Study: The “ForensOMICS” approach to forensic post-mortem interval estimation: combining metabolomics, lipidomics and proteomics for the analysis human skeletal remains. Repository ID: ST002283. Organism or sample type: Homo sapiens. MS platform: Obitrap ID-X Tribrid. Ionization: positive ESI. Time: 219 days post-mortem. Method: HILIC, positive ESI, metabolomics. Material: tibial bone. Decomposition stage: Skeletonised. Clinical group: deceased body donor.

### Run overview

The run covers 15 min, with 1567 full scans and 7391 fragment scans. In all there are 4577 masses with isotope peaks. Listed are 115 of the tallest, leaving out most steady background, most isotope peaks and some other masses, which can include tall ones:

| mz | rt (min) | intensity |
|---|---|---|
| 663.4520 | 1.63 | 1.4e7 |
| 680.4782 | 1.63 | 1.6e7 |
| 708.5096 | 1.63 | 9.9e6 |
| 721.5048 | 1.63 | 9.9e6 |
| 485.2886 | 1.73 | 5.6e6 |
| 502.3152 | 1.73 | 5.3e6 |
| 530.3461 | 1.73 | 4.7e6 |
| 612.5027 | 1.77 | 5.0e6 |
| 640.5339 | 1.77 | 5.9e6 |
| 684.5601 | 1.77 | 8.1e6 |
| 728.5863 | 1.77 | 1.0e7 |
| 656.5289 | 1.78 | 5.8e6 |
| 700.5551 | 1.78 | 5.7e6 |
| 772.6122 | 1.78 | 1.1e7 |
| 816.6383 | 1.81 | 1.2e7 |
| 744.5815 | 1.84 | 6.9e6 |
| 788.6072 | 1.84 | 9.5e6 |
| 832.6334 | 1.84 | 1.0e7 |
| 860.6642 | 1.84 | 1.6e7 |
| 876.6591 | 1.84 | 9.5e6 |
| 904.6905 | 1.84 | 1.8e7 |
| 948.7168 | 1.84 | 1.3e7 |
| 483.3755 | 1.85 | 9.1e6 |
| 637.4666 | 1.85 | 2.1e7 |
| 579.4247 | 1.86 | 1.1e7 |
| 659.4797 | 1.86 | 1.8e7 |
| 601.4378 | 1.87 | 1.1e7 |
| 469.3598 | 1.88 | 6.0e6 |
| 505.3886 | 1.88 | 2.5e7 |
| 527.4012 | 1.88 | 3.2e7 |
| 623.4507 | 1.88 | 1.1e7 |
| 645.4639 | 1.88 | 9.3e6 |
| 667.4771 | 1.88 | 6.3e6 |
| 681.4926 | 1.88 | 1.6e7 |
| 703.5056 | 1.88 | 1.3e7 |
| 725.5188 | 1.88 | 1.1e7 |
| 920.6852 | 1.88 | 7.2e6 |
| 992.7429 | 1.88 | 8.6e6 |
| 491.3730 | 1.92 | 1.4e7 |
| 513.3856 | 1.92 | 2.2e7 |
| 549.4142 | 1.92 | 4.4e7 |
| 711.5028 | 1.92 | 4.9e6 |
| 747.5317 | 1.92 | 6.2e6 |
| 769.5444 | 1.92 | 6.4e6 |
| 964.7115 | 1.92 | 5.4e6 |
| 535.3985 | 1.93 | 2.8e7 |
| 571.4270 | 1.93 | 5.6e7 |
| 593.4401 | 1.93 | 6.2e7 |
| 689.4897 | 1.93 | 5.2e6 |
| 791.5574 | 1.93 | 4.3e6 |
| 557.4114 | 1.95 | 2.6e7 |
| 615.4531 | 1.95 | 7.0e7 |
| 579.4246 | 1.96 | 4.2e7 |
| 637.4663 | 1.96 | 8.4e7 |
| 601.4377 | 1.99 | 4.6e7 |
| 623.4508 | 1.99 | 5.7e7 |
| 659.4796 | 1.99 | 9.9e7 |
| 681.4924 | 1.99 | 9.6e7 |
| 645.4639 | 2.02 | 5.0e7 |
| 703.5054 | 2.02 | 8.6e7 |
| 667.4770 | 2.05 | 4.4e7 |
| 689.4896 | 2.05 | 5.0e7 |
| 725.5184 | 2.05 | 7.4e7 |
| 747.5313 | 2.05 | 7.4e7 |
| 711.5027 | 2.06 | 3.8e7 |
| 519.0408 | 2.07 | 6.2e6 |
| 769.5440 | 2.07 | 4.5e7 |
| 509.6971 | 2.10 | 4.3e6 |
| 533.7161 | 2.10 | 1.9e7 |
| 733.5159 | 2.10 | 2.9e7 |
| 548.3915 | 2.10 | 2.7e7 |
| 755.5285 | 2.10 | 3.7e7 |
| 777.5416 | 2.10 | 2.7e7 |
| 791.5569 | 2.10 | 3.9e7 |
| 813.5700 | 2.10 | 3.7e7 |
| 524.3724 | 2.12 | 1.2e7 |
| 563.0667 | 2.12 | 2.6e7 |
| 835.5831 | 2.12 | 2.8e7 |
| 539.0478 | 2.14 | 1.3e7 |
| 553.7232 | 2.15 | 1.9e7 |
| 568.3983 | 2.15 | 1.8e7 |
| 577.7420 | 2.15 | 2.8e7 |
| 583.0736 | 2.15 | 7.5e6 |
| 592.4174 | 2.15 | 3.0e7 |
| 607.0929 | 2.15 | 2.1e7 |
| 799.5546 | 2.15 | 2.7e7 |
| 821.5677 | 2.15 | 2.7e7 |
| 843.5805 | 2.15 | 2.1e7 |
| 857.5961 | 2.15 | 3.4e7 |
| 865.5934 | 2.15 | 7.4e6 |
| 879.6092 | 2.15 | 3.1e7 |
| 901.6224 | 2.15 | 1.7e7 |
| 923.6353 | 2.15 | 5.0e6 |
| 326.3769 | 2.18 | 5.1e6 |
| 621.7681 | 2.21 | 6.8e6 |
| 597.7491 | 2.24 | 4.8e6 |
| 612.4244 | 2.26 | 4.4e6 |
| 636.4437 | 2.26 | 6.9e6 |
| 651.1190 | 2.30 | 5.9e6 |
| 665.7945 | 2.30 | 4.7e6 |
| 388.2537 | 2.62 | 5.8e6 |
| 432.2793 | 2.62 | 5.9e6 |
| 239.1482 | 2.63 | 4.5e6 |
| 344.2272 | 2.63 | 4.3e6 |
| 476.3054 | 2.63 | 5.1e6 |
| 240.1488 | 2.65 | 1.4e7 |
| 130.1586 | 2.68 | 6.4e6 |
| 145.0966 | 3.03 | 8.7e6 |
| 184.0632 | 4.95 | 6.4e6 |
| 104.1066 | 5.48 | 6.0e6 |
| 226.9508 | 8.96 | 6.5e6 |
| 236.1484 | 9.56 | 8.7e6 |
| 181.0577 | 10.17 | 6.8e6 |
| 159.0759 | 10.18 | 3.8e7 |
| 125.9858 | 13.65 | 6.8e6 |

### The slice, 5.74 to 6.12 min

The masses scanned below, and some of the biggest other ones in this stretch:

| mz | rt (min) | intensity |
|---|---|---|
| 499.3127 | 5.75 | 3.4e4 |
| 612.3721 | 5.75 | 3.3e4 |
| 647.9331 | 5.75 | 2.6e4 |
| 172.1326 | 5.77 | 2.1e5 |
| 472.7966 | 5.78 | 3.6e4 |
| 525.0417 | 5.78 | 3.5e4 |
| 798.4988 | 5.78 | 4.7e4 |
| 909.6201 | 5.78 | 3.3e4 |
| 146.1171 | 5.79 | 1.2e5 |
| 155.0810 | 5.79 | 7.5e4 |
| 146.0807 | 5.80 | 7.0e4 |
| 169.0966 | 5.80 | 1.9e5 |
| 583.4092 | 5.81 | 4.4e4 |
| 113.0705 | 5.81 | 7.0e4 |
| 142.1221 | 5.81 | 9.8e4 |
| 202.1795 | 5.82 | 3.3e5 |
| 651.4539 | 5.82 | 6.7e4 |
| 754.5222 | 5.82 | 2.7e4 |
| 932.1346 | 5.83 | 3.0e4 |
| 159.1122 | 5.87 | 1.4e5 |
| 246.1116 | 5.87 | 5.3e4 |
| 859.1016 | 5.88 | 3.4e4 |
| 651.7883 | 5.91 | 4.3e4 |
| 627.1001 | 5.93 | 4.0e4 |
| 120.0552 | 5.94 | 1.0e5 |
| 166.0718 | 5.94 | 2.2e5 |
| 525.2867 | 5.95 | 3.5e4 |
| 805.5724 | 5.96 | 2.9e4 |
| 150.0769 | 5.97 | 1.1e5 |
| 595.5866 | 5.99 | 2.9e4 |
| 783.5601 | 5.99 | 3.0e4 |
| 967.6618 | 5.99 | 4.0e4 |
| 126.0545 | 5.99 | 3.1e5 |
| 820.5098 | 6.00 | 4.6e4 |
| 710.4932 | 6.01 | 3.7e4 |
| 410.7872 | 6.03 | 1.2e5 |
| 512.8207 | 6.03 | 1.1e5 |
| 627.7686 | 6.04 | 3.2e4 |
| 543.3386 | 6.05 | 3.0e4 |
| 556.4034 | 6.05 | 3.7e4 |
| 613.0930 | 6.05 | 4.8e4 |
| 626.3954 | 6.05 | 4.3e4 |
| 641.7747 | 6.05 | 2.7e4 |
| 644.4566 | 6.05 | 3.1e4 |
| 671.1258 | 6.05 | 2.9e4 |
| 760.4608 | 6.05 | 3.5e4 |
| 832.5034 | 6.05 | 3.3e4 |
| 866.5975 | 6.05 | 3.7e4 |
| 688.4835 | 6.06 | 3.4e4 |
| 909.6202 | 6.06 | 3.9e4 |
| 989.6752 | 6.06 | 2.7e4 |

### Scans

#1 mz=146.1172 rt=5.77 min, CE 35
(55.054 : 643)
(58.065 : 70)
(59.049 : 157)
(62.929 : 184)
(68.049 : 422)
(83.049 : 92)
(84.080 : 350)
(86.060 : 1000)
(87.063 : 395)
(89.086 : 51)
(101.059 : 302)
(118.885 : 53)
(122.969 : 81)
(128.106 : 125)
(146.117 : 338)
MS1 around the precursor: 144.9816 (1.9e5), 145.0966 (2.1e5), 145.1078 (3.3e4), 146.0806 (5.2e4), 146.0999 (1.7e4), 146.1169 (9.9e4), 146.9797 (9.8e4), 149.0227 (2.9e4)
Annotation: Ion formula C7H16NO2+; adduct and structure open. Estimated probability 1.00.
Peak assignments:
  55.054 = C4H7+ (loss of C3H9NO2)
  58.065 = C3H8N+ (loss of C4H8O2)
  59.049 = C3H7O+ (loss of C4H9NO)
  68.049 = C4H6N+
  83.049 = C5H7O+
  84.080 = C5H10N+ (loss of C2H6O2)
  86.060 = C4H8NO+ (loss of C3H8O)
  101.059 = C5H9O2+ (loss of C2H7N)
  128.106 = C7H14NO+ (loss of H2O)
  146.117 = C7H16NO2+ (precursor)

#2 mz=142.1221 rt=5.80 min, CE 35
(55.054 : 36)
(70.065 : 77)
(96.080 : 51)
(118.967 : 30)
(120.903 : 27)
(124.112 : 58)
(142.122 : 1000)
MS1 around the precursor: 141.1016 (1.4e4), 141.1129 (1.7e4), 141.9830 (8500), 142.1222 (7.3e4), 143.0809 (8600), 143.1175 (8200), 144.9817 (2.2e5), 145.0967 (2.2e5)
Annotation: Ion formula C8H16NO+; adduct and structure open. Estimated probability 0.99.
Peak assignments:
  55.054 = C4H7+ (loss of C4H9NO)
  70.065 = C4H8N+ (loss of C4H8O)
  96.080 = C6H10N+ (loss of C2H6O)
  124.112 = C8H14N+ (loss of H2O)
  142.122 = C8H16NO+ (precursor)

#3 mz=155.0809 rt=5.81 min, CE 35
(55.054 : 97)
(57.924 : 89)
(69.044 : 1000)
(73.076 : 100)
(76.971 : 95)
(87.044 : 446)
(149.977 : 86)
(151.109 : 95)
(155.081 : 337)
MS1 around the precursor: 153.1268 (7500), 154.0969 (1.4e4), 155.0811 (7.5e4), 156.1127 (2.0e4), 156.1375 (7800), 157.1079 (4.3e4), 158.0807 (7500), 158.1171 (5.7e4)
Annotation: Ion C7H11N2O2+, likely [M+H]+ of C7H10N2O2; structure open. Estimated probability 0.86.
Peak assignments:
  55.054 = C4H7+ (loss of C3H4N2O2)
  69.044 = C3H5N2+ (loss of C4H6O2)
  73.076 = C3H9N2+ (loss of C4H2O2)
  87.044 = C4H7O2+ (loss of C3H4N2)
  155.081 = C7H11N2O2+ (precursor)

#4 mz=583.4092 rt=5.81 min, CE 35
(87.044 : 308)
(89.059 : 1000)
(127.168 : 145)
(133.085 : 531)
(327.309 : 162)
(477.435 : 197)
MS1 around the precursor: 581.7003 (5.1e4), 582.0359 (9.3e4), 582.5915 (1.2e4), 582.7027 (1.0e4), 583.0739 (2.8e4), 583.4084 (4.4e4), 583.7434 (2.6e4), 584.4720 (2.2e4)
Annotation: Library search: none. No confident formula. The spectrum may be mixed.

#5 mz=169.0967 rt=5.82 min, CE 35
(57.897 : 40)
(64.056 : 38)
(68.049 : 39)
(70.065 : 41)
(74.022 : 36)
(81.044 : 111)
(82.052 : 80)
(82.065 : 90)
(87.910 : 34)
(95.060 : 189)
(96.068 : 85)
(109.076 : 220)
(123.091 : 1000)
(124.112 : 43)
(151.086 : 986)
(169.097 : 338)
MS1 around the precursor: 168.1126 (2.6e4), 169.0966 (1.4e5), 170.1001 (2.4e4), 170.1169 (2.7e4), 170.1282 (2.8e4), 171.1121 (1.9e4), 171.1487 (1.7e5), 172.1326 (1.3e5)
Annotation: Ion C8H13N2O2+, likely [M+H]+ of C8H12N2O2; structure open. Estimated probability 0.98.
Chance of each structure for C8H12N2O2 [M+H]+:
  4-(1-methylimidazol-4-yl)butanoic acid, Cn1cnc(CCCC(=O)O)c1 0.17
  4-(1-methylimidazol-2-yl)butanoic acid, Cn1ccnc1CCCC(=O)O 0.09
  something else 0.74
Peak assignments:
  70.065 = C4H8N+ (loss of C4H5NO2)
  81.044 = C4H5N2+ (loss of C4H8O2)
  82.065 = C5H8N+ (loss of C3H5NO2)
  95.060 = C5H7N2+ (loss of C3H6O2)
  109.076 = C6H9N2+ (loss of C2H4O2)
  123.091 = C7H11N2+ (loss of CH2O2)
  151.086 = C8H11N2O+ (loss of H2O)
  169.097 = C8H13N2O2+ (precursor)

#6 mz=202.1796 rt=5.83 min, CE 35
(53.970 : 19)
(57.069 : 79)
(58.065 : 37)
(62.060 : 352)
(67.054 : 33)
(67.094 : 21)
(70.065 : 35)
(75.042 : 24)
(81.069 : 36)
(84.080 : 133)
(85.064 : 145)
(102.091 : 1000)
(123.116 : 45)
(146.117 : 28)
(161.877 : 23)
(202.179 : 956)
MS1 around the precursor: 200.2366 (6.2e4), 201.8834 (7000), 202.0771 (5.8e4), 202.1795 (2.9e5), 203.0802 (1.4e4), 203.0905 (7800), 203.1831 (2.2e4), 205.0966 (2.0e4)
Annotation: Neutral formula C11H23NO2 ([M+H]+); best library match 4-Hydroxy-1-(2-hydroxyethyl)-2,2,6,6-tetramethylpiperidine, SMILES CC1(C)CC(O)CC(C)(C)N1CCO.
Peak assignments:
  57.069 = C4H9+ (loss of C7H15NO2)
  58.065 = C3H8N+ (loss of C8H16O2)
  62.060 = C2H8NO+ (loss of C9H16O)
  67.054 = C5H7+
  81.069 = C6H9+
  84.080 = C5H10N+ tetrahydropyridinium (piperidine type)
  85.064 = C5H9O+ (loss of C6H15NO)
  102.091 = C5H12NO+ (loss of C6H12O)
  123.116 = C9H15+
  146.117 = C7H16NO2+ (loss of C4H8)
  202.179 = C11H24NO2+ (precursor)

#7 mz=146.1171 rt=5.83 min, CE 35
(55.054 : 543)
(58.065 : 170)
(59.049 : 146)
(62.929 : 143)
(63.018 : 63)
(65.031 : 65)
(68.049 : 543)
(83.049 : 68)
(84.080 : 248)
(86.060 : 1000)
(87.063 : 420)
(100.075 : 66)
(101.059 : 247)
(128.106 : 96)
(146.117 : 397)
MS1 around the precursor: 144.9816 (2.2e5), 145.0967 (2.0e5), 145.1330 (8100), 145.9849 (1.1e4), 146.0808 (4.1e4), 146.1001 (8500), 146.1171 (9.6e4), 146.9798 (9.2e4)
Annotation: Ion formula C7H16NO2+; adduct and structure open. Estimated probability 1.00.
Peak assignments:
  55.054 = C4H7+ (loss of C3H9NO2)
  58.065 = C3H8N+ (loss of C4H8O2)
  59.049 = C3H7O+ (loss of C4H9NO)
  68.049 = C4H6N+
  83.049 = C5H7O+
  84.080 = C5H10N+ (loss of C2H6O2)
  86.060 = C4H8NO+ (loss of C3H8O)
  100.075 = C5H10NO+ (loss of C2H6O)
  101.059 = C5H9O2+ (loss of C2H7N)
  128.106 = C7H14NO+ (loss of H2O)
  146.117 = C7H16NO2+ (precursor)

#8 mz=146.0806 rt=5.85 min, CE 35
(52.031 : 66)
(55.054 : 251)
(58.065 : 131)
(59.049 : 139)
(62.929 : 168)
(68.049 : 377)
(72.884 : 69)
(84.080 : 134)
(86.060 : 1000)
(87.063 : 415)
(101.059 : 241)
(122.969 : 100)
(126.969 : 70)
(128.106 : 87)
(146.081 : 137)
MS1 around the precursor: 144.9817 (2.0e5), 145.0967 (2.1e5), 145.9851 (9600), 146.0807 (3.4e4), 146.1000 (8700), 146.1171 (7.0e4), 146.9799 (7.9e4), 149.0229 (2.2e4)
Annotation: Ion C6H12NO3+, likely [M+H]+ of C6H11NO3; structure open. Estimated probability 0.95.
Chance of each structure for C6H11NO3 [M+H]+:
  COC(=O)C1CC(O)CN1 0.43
  something else 0.57
Peak assignments:
  55.054 = C4H7+ (loss of C2H5NO3)
  58.065 = C3H8N+ (loss of C3H4O3)
  59.049 = C3H7O+ (loss of C3H5NO2)
  68.049 = C4H6N+ (loss of C2H6O3)
  84.080 = C5H10N+ (loss of CH2O3)
  86.060 = C4H8NO+ (loss of C2H4O2)
  101.059 = C5H9O2+ (loss of CH3NO)
  146.081 = C6H12NO3+ (precursor)

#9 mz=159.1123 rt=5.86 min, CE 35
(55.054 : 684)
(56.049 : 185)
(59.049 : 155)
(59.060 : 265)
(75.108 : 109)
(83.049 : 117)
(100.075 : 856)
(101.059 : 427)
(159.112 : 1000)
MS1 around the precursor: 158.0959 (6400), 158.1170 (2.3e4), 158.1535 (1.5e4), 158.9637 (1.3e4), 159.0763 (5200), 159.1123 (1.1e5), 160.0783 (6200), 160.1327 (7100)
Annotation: Ion C7H15N2O2+, likely [M+H]+ of C7H14N2O2; structure open. Estimated probability 0.93.
Chance of each structure for C7H14N2O2 [M+H]+:
  5-(1-aminoethylideneamino)pentanoic acid, CC(N)=NCCCCC(=O)O 0.41
  something else 0.59
Peak assignments:
  55.054 = C4H7+ (loss of C3H8N2O2)
  56.049 = C3H6N+ (loss of C4H9NO2)
  59.049 = C3H7O+ (loss of C4H8N2O)
  59.060 = C2H7N2+ (loss of C5H8O2)
  83.049 = C5H7O+ (loss of C2H8N2O)
  100.075 = C5H10NO+ (loss of C2H5NO)
  101.059 = C5H9O2+ (loss of C2H6N2)
  159.112 = C7H15N2O2+ (precursor)

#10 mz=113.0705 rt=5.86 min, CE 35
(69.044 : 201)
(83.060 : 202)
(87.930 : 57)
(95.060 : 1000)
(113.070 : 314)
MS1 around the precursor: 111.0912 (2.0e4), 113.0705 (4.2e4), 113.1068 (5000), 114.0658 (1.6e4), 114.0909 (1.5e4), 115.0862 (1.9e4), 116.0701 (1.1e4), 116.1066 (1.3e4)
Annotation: Ion C5H9N2O+, likely [M+H]+ of C5H8N2O; structure open. Estimated probability 0.91.
Chance of each structure for C5H8N2O [M+H]+:
  (1-Methyl-1H-imidazol-2-yl)methanol, Cn1ccnc1CO 0.28
  (5-methyl-1H-imidazol-4-yl)methanol, Cc1[nH]cnc1CO 0.03
  something else 0.69
Peak assignments:
  69.044 = C3H5N2+ (loss of C2H4O)
  83.060 = C4H7N2+ (loss of CH2O)
  95.060 = C5H7N2+ (loss of H2O)
  113.070 = C5H9N2O+ (precursor)

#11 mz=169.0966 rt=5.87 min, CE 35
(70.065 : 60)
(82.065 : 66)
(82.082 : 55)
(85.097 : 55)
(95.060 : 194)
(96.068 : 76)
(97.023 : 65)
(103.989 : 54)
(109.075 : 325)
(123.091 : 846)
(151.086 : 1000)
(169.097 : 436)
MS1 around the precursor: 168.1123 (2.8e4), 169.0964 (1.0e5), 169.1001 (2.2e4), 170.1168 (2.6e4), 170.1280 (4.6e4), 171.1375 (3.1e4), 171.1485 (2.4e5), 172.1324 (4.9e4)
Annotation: Ion C8H13N2O2+, likely [M+H]+ of C8H12N2O2; structure open. Estimated probability 0.99.
Chance of each structure for C8H12N2O2 [M+H]+:
  4-(1-methylimidazol-4-yl)butanoic acid, Cn1cnc(CCCC(=O)O)c1 0.17
  4-(1-methylimidazol-2-yl)butanoic acid, Cn1ccnc1CCCC(=O)O 0.09
  something else 0.74
Peak assignments:
  70.065 = C4H8N+ (loss of C4H5NO2)
  82.065 = C5H8N+ (loss of C3H5NO2)
  95.060 = C5H7N2+ (loss of C3H6O2)
  109.075 = C6H9N2+ (loss of C2H4O2)
  123.091 = C7H11N2+ (loss of CH2O2)
  151.086 = C8H11N2O+ (loss of H2O)
  169.097 = C8H13N2O2+ (precursor)

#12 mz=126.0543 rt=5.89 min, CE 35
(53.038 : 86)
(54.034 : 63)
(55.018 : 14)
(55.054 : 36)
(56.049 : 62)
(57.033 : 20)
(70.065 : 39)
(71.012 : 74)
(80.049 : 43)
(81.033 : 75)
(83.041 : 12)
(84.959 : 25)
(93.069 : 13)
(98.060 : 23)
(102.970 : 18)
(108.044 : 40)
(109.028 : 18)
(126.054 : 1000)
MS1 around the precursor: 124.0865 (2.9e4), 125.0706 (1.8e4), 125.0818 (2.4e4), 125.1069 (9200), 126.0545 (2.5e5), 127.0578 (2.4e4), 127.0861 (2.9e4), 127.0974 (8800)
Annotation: Ion C6H8NO2+, likely [M+H]+ of C6H7NO2; structure open. Estimated probability 0.98.
Chance of each structure for C6H7NO2 [M+H]+:
  2-methyl-4H-1,4-oxazepin-5-one, CC1=CNC(=O)C=CO1 0.06
  Cc1occc(=O)c1N (in silico) 0.04
  Cc1c(N)occc1=O (in silico) 0.03
  something else 0.87
Peak assignments:
  53.038 = C4H5+ (loss of C2H3NO2)
  54.034 = C3H4N+ (loss of C3H4O2)
  55.018 = C3H3O+ (loss of C3H5NO)
  55.054 = C4H7+ (loss of C2HNO2)
  56.049 = C3H6N+ (loss of C3H2O2)
  57.033 = C3H5O+ (loss of C3H3NO)
  70.065 = C4H8N+ (loss of C2O2)
  71.012 = C3H3O2+ (loss of C3H5N)
  80.049 = C5H6N+ (loss of CH2O2)
  81.033 = C5H5O+ (loss of CH3NO)
  98.060 = C5H8NO+ (loss of CO)
  108.044 = C6H6NO+ (loss of H2O)
  109.028 = C6H5O2+ (loss of NH3)
  126.054 = C6H8NO2+ (precursor)

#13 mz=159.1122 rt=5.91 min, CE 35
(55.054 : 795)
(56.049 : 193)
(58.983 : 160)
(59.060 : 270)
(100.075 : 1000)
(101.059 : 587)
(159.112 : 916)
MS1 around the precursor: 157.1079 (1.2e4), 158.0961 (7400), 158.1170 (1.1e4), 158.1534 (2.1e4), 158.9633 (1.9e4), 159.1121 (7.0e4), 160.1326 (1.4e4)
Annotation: Ion C7H15N2O2+, likely [M+H]+ of C7H14N2O2; structure open. Estimated probability 0.93.
Chance of each structure for C7H14N2O2 [M+H]+:
  5-(1-aminoethylideneamino)pentanoic acid, CC(N)=NCCCCC(=O)O 0.41
  something else 0.59
Peak assignments:
  55.054 = C4H7+ (loss of C3H8N2O2)
  56.049 = C3H6N+ (loss of C4H9NO2)
  59.060 = C2H7N2+ (loss of C5H8O2)
  100.075 = C5H10NO+ (loss of C2H5NO)
  101.059 = C5H9O2+ (loss of C2H6N2)
  159.112 = C7H15N2O2+ (precursor)

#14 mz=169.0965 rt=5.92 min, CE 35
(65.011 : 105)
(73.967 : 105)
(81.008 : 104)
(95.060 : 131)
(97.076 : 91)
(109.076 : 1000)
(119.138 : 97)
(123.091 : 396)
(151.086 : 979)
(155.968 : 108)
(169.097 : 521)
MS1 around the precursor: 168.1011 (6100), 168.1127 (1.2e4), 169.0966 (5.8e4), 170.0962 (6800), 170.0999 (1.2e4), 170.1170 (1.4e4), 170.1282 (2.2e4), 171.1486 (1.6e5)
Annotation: Ion C8H13N2O2+, likely [M+H]+ of C8H12N2O2; structure open. Estimated probability 0.96.
Chance of each structure for C8H12N2O2 [M+H]+:
  4-(1-methylimidazol-4-yl)butanoic acid, Cn1cnc(CCCC(=O)O)c1 0.16
  4-(1-methylimidazol-2-yl)butanoic acid, Cn1ccnc1CCCC(=O)O 0.09
  something else 0.75
Peak assignments:
  81.008 = C3HN2O+ (loss of C5H12O)
  95.060 = C5H7N2+ (loss of C3H6O2)
  97.076 = C5H9N2+ (loss of C3H4O2)
  109.076 = C6H9N2+ (loss of C2H4O2)
  123.091 = C7H11N2+ (loss of CH2O2)
  151.086 = C8H11N2O+ (loss of H2O)
  169.097 = C8H13N2O2+ (precursor)

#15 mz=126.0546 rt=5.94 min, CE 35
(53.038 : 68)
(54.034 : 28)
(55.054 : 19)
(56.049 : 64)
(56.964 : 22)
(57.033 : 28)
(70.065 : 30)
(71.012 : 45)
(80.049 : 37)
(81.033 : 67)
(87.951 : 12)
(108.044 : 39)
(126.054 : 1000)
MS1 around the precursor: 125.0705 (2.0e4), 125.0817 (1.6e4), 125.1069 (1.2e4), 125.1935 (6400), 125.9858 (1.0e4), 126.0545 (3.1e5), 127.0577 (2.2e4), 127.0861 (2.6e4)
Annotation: Ion C6H8NO2+, likely [M+H]+ of C6H7NO2; structure open. Estimated probability 0.97.
Chance of each structure for C6H7NO2 [M+H]+:
  2-methyl-4H-1,4-oxazepin-5-one, CC1=CNC(=O)C=CO1 0.06
  Cc1occc(=O)c1N (in silico) 0.04
  Cc1c(N)occc1=O (in silico) 0.03
  something else 0.87
Peak assignments:
  53.038 = C4H5+ (loss of C2H3NO2)
  54.034 = C3H4N+ (loss of C3H4O2)
  55.054 = C4H7+ (loss of C2HNO2)
  56.049 = C3H6N+ (loss of C3H2O2)
  57.033 = C3H5O+ (loss of C3H3NO)
  70.065 = C4H8N+ (loss of C2O2)
  71.012 = C3H3O2+ (loss of C3H5N)
  80.049 = C5H6N+ (loss of CH2O2)
  81.033 = C5H5O+ (loss of CH3NO)
  108.044 = C6H6NO+ (loss of H2O)
  126.054 = C6H8NO2+ (precursor)

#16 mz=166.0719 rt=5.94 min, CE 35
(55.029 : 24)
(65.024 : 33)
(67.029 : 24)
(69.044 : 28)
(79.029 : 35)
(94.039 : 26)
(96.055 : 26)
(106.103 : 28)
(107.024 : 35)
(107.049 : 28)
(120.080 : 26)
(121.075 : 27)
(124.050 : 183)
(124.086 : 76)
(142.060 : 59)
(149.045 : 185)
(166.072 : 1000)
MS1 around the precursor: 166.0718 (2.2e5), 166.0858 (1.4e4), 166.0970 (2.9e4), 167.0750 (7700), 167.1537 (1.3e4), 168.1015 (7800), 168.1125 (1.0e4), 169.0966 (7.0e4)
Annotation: [M+H]+ of C6H7N5O; best candidate, uncertain: 7-MeG, Cn1cnc2nc(N)nc(O)c21. Estimated probability 0.67. Likely class: Imidazopyrimidines.
Chance of each structure for C6H7N5O [M+H]+:
  7-MeG, Cn1cnc2nc(N)nc(O)c21 0.67
  9-Methylguanine, Cn1cnc2c(O)nc(N)nc21 0.06
  something else 0.27
Peak assignments:
  55.029 = C2H3N2+ (loss of C4H5N3O)
  67.029 = C3H3N2+ (loss of C3H5N3O)
  69.044 = C3H5N2+ (loss of C3H3N3O)
  79.029 = C4H3N2+ (loss of C2H5N3O)
  94.039 = C4H4N3+ (loss of C2H4N2O)
  96.055 = C4H6N3+ (loss of C2H2N2O)
  107.024 = C5H3N2O+ (loss of CH5N3)
  124.050 = C5H6N3O+ (loss of CH2N2)
  149.045 = C6H5N4O+ (loss of NH3)
  166.072 = C6H8N5O+ (precursor)

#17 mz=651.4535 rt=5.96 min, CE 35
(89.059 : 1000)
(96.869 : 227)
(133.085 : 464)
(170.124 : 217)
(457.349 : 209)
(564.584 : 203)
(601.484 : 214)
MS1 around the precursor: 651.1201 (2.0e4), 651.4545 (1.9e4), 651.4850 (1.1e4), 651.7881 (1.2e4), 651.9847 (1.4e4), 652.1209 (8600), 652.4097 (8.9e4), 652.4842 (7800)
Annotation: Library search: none. No confident formula. The spectrum may be mixed.

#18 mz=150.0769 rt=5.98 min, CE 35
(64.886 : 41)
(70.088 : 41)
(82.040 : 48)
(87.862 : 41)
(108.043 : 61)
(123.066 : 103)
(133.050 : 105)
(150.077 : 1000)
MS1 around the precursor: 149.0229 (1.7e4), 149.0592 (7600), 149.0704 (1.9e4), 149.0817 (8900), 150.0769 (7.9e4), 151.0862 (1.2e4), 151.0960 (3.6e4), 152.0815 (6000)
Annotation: [M+H]+ of C6H7N5; best candidate, uncertain: 3-methyladenine, Cn1cnc(N)c2ncnc1-2. Estimated probability 0.66. Likely class: Imidazopyrimidines.
Chance of each structure for C6H7N5 [M+H]+:
  3-methyladenine, Cn1cnc(N)c2ncnc1-2 0.66
  7-Methyladenine, Cn1cnc2ncnc(N)c21 0.04
  CNc1ncnc2nc[nH]c12 0.04
  something else 0.26
Peak assignments:
  82.040 = C3H4N3+ (loss of C3H4N2)
  108.043 = C4H4N4+•
  123.066 = C5H7N4+ (loss of HCN)
  133.050 = C6H5N4+ (loss of NH3)
  150.077 = C6H8N5+ (precursor)

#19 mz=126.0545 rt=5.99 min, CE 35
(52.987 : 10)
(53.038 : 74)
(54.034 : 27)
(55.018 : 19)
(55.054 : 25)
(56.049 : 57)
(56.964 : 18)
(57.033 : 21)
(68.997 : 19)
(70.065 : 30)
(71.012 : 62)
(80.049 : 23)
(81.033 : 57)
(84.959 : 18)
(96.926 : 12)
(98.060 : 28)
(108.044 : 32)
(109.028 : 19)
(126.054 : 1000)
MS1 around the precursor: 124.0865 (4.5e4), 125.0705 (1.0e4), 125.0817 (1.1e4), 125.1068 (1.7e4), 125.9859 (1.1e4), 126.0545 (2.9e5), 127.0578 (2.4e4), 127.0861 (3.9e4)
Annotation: Ion C6H8NO2+, likely [M+H]+ of C6H7NO2; structure open. Estimated probability 0.99.
Chance of each structure for C6H7NO2 [M+H]+:
  2-methyl-4H-1,4-oxazepin-5-one, CC1=CNC(=O)C=CO1 0.06
  Cc1occc(=O)c1N (in silico) 0.04
  Cc1c(N)occc1=O (in silico) 0.03
  something else 0.87
Peak assignments:
  53.038 = C4H5+ (loss of C2H3NO2)
  54.034 = C3H4N+ (loss of C3H4O2)
  55.018 = C3H3O+ (loss of C3H5NO)
  55.054 = C4H7+ (loss of C2HNO2)
  56.049 = C3H6N+ (loss of C3H2O2)
  57.033 = C3H5O+ (loss of C3H3NO)
  68.997 = C3HO2+ (loss of C3H7N)
  70.065 = C4H8N+ (loss of C2O2)
  71.012 = C3H3O2+ (loss of C3H5N)
  80.049 = C5H6N+ (loss of CH2O2)
  81.033 = C5H5O+ (loss of CH3NO)
  98.060 = C5H8NO+ (loss of CO)
  108.044 = C6H6NO+ (loss of H2O)
  109.028 = C6H5O2+ (loss of NH3)
  126.054 = C6H8NO2+ (precursor)

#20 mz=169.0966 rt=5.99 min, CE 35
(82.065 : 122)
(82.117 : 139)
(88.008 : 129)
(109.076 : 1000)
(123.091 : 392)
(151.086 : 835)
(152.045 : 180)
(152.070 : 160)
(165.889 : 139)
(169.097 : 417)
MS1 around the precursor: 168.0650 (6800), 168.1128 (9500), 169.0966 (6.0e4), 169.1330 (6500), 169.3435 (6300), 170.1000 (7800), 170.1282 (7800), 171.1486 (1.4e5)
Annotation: Ion C8H13N2O2+, likely [M+H]+ of C8H12N2O2; structure open. Estimated probability 0.95. Likely class: Azoles.
Peak assignments:
  82.065 = C5H8N+ (loss of C3H5NO2)
  109.076 = C6H9N2+ (loss of C2H4O2)
  123.091 = C7H11N2+ (loss of CH2O2)
  151.086 = C8H11N2O+ (loss of H2O)
  152.070 = C8H10NO2+ (loss of NH3)
  169.097 = C8H13N2O2+ (precursor)

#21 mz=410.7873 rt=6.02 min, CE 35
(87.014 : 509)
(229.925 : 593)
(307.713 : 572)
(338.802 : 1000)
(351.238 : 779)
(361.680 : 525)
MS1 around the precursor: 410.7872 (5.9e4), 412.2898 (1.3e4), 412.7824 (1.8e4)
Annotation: Reads as inorganic or metal-containing ion. Estimated probability 0.65.

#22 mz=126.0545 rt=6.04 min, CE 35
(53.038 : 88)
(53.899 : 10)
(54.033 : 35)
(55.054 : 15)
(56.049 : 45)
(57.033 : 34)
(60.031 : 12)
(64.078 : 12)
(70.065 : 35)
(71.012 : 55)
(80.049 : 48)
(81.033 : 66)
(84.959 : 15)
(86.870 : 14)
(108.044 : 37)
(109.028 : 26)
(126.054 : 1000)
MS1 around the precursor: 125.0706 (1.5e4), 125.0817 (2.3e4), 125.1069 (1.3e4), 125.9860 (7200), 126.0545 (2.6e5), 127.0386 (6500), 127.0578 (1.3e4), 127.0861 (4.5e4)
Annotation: Ion C6H8NO2+, likely [M+H]+ of C6H7NO2; structure open. Estimated probability 0.97.
Chance of each structure for C6H7NO2 [M+H]+:
  2-methyl-4H-1,4-oxazepin-5-one, CC1=CNC(=O)C=CO1 0.06
  Cc1occc(=O)c1N (in silico) 0.04
  Cc1c(N)occc1=O (in silico) 0.03
  something else 0.87
Peak assignments:
  53.038 = C4H5+ (loss of C2H3NO2)
  54.033 = C3H4N+ (loss of C3H4O2)
  55.054 = C4H7+ (loss of C2HNO2)
  56.049 = C3H6N+ (loss of C3H2O2)
  57.033 = C3H5O+ (loss of C3H3NO)
  70.065 = C4H8N+ (loss of C2O2)
  71.012 = C3H3O2+ (loss of C3H5N)
  80.049 = C5H6N+ (loss of CH2O2)
  81.033 = C5H5O+ (loss of CH3NO)
  108.044 = C6H6NO+ (loss of H2O)
  109.028 = C6H5O2+ (loss of NH3)
  126.054 = C6H8NO2+ (precursor)

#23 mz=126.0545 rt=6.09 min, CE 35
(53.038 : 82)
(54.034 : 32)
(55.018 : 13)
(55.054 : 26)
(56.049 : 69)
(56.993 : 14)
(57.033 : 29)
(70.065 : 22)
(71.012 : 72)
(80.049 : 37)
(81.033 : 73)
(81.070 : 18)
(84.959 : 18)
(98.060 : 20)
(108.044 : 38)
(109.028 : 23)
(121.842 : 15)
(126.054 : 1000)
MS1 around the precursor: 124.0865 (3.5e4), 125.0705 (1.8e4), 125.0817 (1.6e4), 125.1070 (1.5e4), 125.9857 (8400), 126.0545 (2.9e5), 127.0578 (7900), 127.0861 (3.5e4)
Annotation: Ion C6H8NO2+, likely [M+H]+ of C6H7NO2; structure open. Estimated probability 0.98.
Chance of each structure for C6H7NO2 [M+H]+:
  2-methyl-4H-1,4-oxazepin-5-one, CC1=CNC(=O)C=CO1 0.06
  Cc1occc(=O)c1N (in silico) 0.04
  Cc1c(N)occc1=O (in silico) 0.03
  something else 0.87
Peak assignments:
  53.038 = C4H5+ (loss of C2H3NO2)
  54.034 = C3H4N+ (loss of C3H4O2)
  55.018 = C3H3O+ (loss of C3H5NO)
  55.054 = C4H7+ (loss of C2HNO2)
  56.049 = C3H6N+ (loss of C3H2O2)
  57.033 = C3H5O+ (loss of C3H3NO)
  70.065 = C4H8N+ (loss of C2O2)
  71.012 = C3H3O2+ (loss of C3H5N)
  80.049 = C5H6N+ (loss of CH2O2)
  81.033 = C5H5O+ (loss of CH3NO)
  98.060 = C5H8NO+ (loss of CO)
  108.044 = C6H6NO+ (loss of H2O)
  109.028 = C6H5O2+ (loss of NH3)
  126.054 = C6H8NO2+ (precursor)

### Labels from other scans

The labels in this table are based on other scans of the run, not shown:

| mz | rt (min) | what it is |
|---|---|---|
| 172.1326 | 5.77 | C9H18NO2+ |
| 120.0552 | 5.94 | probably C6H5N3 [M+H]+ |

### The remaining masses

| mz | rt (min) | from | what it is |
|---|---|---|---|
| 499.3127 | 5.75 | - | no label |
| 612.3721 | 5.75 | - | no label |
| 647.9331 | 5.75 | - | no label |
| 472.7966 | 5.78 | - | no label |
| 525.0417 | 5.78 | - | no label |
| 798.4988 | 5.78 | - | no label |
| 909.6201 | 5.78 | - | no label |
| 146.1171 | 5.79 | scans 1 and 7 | C7H16NO2+ |
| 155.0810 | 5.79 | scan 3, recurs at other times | probably C7H10N2O2 [M+H]+ (perhaps background, or a peak's tail) |
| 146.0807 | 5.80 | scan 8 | probably C6H11NO3 [M+H]+ |
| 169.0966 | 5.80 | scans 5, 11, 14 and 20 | probably C8H12N2O2 [M+H]+ |
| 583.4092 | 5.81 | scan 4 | no label |
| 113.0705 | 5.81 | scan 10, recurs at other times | probably C5H8N2O [M+H]+ (perhaps background, or a peak's tail) |
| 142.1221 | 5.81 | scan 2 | C8H16NO+ |
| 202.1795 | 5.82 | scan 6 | putatively 4-Hydroxy-1-(2-hydroxyethyl)-2,2,6,6-tetramethylpiperidine, C11H23NO2 [M+H]+, usually a lab contaminant |
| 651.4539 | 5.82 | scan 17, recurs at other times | no label (perhaps background, or a peak's tail) |
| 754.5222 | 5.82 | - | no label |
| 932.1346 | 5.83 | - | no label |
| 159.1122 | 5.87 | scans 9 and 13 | probably C7H14N2O2 [M+H]+ |
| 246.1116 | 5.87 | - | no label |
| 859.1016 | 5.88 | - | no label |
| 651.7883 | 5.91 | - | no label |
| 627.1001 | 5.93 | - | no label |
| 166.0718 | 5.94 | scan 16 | tentatively 7-MeG, C6H7N5O [M+H]+ |
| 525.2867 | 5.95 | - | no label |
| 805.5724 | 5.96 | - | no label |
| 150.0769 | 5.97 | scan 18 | tentatively 3-methyladenine, C6H7N5 [M+H]+ |
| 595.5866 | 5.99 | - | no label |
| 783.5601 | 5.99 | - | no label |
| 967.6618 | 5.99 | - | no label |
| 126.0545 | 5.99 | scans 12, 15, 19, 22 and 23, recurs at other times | probably C6H7NO2 [M+H]+ (perhaps background, or a peak's tail) |
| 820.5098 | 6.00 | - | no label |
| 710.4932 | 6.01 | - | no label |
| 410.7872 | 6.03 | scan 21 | probably an inorganic or metal-containing ion |
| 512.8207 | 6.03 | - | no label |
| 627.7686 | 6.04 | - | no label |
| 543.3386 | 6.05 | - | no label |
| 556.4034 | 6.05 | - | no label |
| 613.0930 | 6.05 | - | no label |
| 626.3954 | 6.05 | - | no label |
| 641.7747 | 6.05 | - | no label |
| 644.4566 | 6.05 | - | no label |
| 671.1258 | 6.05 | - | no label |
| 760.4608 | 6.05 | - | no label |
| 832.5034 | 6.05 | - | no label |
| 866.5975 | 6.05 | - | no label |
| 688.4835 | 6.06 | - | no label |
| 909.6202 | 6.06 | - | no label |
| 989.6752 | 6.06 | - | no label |